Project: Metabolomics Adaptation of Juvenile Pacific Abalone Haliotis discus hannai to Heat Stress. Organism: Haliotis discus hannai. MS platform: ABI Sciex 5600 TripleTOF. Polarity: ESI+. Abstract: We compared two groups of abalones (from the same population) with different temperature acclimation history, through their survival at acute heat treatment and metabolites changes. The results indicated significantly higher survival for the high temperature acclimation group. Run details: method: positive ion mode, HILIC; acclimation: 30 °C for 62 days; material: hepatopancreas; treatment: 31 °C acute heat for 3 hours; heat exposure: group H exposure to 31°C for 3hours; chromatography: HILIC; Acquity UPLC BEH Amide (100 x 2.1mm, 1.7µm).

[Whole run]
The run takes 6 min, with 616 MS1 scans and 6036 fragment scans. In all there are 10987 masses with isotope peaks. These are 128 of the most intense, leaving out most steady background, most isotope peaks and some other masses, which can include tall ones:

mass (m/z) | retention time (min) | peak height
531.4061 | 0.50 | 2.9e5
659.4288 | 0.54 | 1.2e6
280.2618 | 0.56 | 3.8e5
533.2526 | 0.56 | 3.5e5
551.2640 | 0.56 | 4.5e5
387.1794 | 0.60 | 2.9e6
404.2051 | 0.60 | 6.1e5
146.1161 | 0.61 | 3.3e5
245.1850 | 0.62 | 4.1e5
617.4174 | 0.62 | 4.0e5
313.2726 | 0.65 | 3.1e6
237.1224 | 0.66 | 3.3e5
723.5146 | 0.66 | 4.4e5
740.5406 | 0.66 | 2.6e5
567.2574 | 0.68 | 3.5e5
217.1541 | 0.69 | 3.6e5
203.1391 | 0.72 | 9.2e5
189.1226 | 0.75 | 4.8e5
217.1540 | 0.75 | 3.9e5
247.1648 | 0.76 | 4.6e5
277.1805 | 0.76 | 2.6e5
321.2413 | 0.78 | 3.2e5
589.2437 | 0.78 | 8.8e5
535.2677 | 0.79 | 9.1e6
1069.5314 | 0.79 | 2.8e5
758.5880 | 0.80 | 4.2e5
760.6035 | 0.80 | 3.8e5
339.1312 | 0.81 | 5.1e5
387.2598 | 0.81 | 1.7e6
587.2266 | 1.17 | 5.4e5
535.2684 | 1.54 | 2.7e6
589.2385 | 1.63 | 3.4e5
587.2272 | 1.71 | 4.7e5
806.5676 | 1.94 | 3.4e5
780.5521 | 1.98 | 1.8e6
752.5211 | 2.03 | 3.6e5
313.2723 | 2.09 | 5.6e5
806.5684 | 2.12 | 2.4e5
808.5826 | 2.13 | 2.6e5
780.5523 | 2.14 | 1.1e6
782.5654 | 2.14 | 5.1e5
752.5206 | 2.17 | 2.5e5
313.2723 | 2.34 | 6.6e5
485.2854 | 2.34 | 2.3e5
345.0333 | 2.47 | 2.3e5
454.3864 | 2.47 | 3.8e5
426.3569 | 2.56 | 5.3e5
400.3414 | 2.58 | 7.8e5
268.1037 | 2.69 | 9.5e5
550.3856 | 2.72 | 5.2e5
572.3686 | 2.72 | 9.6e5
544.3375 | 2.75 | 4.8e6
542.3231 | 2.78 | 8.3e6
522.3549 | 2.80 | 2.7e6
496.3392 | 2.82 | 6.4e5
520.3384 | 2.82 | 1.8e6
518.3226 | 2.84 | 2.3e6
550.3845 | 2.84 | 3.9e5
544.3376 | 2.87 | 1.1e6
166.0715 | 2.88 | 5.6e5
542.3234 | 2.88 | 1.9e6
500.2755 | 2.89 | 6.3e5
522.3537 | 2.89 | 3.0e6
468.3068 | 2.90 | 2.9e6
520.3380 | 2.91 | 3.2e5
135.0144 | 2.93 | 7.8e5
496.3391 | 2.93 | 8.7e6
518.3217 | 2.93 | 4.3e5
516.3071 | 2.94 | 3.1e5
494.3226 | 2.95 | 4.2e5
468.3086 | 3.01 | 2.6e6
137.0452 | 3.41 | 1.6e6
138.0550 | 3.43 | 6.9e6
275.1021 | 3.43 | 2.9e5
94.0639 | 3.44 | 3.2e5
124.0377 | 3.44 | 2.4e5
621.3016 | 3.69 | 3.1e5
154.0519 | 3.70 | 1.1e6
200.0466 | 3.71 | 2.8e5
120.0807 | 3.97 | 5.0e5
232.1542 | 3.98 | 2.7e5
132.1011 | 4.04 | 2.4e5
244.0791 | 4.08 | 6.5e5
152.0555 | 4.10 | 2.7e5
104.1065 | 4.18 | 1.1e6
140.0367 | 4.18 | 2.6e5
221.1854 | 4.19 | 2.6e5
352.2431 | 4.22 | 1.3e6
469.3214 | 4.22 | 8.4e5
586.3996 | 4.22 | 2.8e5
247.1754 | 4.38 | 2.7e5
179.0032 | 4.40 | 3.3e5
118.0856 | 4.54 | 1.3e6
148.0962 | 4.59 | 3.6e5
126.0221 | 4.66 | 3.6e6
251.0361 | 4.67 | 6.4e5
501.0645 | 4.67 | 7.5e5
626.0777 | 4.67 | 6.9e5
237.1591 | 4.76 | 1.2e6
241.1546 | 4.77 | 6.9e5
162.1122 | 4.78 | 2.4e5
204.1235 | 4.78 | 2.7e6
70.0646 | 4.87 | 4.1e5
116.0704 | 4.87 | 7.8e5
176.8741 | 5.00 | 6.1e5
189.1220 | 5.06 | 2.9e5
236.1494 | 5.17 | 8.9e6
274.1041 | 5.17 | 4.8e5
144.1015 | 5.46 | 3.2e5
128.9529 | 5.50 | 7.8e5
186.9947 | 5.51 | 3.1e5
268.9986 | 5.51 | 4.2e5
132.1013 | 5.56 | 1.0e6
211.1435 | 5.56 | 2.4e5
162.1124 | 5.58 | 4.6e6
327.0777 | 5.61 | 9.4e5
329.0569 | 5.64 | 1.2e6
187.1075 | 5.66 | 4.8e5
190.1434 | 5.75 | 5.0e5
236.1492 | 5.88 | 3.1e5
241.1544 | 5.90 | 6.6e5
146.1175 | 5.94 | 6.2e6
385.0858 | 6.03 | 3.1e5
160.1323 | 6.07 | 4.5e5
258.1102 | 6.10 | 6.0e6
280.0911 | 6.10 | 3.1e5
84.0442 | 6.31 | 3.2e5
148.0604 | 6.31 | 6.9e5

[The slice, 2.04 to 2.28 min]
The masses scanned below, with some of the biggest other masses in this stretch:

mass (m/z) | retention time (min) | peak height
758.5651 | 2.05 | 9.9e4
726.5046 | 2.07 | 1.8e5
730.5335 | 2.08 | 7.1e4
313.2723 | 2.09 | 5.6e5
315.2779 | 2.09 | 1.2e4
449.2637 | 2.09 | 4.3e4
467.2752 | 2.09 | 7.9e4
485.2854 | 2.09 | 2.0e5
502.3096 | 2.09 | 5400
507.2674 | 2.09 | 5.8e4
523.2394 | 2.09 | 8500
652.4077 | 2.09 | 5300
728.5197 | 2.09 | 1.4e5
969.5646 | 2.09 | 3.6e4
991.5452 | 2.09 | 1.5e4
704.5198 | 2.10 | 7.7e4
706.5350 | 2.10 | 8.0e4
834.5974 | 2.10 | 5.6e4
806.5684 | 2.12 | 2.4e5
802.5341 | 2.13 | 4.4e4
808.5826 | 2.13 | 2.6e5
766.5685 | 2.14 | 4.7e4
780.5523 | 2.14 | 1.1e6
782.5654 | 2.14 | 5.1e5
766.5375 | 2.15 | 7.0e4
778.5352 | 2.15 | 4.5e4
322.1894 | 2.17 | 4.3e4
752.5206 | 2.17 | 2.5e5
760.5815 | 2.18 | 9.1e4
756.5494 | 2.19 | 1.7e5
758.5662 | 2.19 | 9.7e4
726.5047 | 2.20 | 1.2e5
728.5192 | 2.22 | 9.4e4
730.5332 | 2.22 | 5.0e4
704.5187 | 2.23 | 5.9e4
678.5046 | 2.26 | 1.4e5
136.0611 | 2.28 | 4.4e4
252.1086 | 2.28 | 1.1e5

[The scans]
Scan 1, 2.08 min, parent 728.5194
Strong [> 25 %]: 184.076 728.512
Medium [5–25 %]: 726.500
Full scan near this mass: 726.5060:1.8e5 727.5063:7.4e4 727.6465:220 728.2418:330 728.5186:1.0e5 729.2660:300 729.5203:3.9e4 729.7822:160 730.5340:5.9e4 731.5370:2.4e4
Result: Fragments are those of a phosphatidylcholine. Mass fits PC 32:3, C40H74NO8P, as [M+H]+.

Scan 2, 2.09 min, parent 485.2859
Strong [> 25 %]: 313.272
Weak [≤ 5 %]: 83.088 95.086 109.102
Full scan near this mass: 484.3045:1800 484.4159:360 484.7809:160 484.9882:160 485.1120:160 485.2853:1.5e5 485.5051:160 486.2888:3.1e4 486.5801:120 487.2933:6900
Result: Ion formula C22H46O9P+; adduct and structure open. Another ion of the same compound would help confirm this.

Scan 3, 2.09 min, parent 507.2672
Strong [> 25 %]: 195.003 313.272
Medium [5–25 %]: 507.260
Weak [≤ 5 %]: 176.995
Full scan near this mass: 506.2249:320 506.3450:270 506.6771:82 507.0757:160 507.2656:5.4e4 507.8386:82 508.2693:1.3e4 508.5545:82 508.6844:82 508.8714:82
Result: Comes out with scan 2, and the two masses fit one molecule, C22H45O9P, as [M+H]+ there and [M+Na]+ here. That would make the ion C22H45NaO9P+.

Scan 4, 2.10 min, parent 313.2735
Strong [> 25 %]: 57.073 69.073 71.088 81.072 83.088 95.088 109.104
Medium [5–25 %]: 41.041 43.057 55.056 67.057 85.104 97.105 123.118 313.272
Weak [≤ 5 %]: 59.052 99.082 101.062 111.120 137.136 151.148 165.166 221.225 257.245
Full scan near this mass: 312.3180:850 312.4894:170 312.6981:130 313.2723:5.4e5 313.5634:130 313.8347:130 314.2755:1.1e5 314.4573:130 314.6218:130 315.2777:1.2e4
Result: Ion formula probably C19H37O3+. May be an in-source fragment. Some main peaks are unassigned, so the spectrum may be mixed.

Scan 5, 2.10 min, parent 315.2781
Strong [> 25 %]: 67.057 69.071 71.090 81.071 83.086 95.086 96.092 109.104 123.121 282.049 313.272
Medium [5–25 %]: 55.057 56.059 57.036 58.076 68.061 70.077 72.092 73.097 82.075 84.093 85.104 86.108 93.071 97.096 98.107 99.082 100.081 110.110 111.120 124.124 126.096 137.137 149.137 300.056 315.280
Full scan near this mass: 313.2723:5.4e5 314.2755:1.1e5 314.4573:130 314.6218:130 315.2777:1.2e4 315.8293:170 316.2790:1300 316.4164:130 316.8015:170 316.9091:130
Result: Low-mass fragments fit 95.086 C7H11+, 93.071 C7H9+, 83.086 C6H11+, 81.071 C6H9+, 69.071 C5H9+.

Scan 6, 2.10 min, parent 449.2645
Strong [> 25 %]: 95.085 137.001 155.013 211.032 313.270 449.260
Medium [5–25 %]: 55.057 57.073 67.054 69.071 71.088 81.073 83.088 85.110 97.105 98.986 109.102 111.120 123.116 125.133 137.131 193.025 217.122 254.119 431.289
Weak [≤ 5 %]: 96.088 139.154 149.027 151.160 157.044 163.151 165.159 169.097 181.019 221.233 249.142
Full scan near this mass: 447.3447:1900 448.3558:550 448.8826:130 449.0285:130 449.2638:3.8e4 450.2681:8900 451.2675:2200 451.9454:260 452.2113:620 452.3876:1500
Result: Low-mass fragments fit 125.133 C9H17+, 109.102 C8H13+, 69.071 C5H9+.

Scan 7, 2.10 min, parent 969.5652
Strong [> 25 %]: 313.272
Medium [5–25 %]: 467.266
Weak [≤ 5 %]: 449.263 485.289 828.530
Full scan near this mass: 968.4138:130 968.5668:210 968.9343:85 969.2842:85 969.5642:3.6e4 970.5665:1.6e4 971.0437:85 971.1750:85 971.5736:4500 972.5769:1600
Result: Appears at about the same time as scan 2, and the two masses fit one molecule, C22H45O9P, as [M+H]+ there and [2M+H]+ here. The ion is then C44H91O18P2+.

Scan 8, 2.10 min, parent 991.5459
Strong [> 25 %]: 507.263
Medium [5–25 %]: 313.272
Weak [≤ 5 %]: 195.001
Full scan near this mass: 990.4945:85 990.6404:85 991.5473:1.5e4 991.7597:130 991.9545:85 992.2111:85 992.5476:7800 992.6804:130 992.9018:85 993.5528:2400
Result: Comes out with scan 2, and together they fit one molecule, C22H45O9P, as [M+H]+ there and [2M+Na]+ here. Probably LPG 16:0, C22H45O9P, as [2M+Na]+. Another ion of the same compound would help confirm this.

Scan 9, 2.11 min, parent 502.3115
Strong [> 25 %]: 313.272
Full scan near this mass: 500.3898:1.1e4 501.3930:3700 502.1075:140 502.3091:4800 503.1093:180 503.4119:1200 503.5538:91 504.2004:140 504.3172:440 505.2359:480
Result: Appears at about the same time as scan 8, and together they fit one molecule, C22H45O9P, as [2M+Na]+ there and [M+NH4]+ here. That would make the ion C22H49NO9P+.

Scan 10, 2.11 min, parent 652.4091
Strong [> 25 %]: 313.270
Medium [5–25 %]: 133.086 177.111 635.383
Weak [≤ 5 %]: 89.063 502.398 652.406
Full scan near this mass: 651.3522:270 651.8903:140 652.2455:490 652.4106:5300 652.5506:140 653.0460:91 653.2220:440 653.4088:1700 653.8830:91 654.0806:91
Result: Ion formula probably C28H62NO15+. A better scan would help confirm this. Some main peaks are unassigned, so the spectrum may be mixed.

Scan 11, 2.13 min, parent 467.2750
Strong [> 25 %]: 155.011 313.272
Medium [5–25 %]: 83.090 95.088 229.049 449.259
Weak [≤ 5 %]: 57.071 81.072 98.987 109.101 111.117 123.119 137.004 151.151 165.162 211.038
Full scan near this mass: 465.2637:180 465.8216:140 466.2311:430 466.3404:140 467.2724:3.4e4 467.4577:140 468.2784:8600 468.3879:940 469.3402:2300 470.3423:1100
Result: Appears at about the same time as scan 8, and together they fit one molecule, C22H45O9P, as [2M+Na]+ there and [M+H-H2O]+ here. So this ion is probably C22H44O8P+.

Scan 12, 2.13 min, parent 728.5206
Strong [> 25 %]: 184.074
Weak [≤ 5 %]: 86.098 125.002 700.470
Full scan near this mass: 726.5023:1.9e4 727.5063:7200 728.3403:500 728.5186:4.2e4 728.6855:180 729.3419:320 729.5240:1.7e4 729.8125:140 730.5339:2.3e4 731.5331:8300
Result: Ion formula C38H76NNaO8P+; adduct and structure open. Likely class: Glycerophospholipids. Another ion of the same compound would help confirm this.

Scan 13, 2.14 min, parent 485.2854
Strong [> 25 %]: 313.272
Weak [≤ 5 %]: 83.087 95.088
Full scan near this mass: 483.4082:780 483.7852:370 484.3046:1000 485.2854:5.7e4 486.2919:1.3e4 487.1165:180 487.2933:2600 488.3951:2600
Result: Elutes with scan 8, and together they fit one molecule, C22H45O9P, as [2M+Na]+ there and [M+H]+ here. That would make the ion C22H46O9P+.

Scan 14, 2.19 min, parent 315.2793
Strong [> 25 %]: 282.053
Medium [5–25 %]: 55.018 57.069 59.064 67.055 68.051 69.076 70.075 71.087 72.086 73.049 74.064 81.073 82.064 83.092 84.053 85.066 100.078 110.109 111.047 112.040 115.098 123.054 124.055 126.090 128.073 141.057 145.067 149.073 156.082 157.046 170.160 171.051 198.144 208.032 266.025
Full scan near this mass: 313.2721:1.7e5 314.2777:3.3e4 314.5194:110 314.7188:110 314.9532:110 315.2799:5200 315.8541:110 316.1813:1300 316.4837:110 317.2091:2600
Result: Low-mass fragments fit 100.078 C5H10NO+, 71.087 C5H11+, 68.051 C4H6N+, 67.055 C5H7+, 57.069 C4H9+, 55.018 C3H3O+.

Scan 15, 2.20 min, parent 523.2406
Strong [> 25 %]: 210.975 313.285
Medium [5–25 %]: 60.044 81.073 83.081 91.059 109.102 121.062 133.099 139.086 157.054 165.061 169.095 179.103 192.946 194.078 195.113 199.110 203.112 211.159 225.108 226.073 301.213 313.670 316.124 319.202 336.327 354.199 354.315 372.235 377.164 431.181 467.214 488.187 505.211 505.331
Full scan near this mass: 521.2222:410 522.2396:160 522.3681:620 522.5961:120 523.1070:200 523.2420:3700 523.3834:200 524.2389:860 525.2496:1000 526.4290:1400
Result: Comes out with scan 8, and together they fit one molecule, C22H45O9P, as [2M+Na]+ there and [M+K]+ here. Without that clue: Low-mass fragments fit 109.102 C8H13+, 60.044 C2H6NO+.

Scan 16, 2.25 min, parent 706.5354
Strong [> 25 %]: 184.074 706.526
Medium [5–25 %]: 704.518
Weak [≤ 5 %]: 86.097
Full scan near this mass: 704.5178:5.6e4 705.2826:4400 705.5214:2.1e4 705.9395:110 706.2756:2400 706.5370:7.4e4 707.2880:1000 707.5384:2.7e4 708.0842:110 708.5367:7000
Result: [M+H]+ of PC 30:0, C38H76NO8P (rule-based lipid annotation).
Peak formulas, by exact mass: 184.074 C5H15NO4P+

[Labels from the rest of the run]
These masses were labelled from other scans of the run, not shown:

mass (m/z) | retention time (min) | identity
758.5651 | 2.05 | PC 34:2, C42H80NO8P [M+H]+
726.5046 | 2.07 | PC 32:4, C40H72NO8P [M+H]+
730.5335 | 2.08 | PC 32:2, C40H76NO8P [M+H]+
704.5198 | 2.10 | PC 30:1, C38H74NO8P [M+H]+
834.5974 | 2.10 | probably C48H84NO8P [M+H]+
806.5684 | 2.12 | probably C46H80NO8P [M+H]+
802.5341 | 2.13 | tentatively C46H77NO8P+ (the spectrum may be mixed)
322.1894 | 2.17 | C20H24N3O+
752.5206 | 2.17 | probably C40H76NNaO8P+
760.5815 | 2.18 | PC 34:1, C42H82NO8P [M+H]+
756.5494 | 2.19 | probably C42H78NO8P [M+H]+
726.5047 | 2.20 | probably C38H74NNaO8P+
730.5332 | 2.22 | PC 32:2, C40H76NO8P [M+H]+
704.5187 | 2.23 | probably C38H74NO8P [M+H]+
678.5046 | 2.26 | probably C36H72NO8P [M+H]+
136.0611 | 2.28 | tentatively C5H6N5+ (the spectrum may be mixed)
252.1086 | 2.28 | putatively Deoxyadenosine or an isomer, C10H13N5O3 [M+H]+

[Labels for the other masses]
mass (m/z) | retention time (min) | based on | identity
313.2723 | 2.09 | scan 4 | tentatively C19H37O3+ (the spectrum may be mixed)
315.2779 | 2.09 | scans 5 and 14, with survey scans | probably an isotope peak of 313.2723
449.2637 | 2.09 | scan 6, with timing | probably [M+H-2H2O]+ of the molecule that gives 991.5452 (likely LPG 16:0)
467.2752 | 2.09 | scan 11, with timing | probably [M+H-H2O]+ of the molecule that gives 991.5452 (likely LPG 16:0)
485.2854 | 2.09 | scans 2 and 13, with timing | probably [M+H]+ of the molecule that gives 991.5452 (likely LPG 16:0)
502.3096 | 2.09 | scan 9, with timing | probably [M+NH4]+ of the molecule that gives 991.5452 (likely LPG 16:0)
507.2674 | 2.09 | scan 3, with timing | probably [M+Na]+ of the molecule that gives 991.5452 (likely LPG 16:0)
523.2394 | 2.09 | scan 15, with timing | probably [M+K]+ of the molecule that gives 991.5452 (likely LPG 16:0)
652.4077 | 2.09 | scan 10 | tentatively C28H62NO15+ (the spectrum may be mixed)
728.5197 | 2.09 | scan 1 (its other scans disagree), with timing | PC 32:3, C40H74NO8P [M+H]+, though it may just be [M+Na]+ of the molecule that gives 706.5350 (PC 30:0)
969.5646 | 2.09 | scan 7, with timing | probably [2M+H]+ of the molecule that gives 991.5452 (likely LPG 16:0)
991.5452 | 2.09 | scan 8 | likely LPG 16:0, C22H45O9P [2M+Na]+
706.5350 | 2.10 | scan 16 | PC 30:0, C38H76NO8P [M+H]+
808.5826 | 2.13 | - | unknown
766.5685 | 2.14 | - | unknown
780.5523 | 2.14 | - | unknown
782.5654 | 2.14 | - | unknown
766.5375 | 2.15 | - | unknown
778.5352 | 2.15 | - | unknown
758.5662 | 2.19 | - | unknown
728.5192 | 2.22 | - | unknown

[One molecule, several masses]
- At 2.09 min, 8 masses probably come from one molecule, likely LPG 16:0 (C22H45O9P): 991.5452 [2M+Na]+, 485.2854 [M+H]+, 507.2674 [M+Na]+, 502.3096 [M+NH4]+, 523.2394 [M+K]+, 467.2752 [M+H-H2O]+, 449.2637 [M+H-2H2O]+ and 969.5646 [2M+H]+.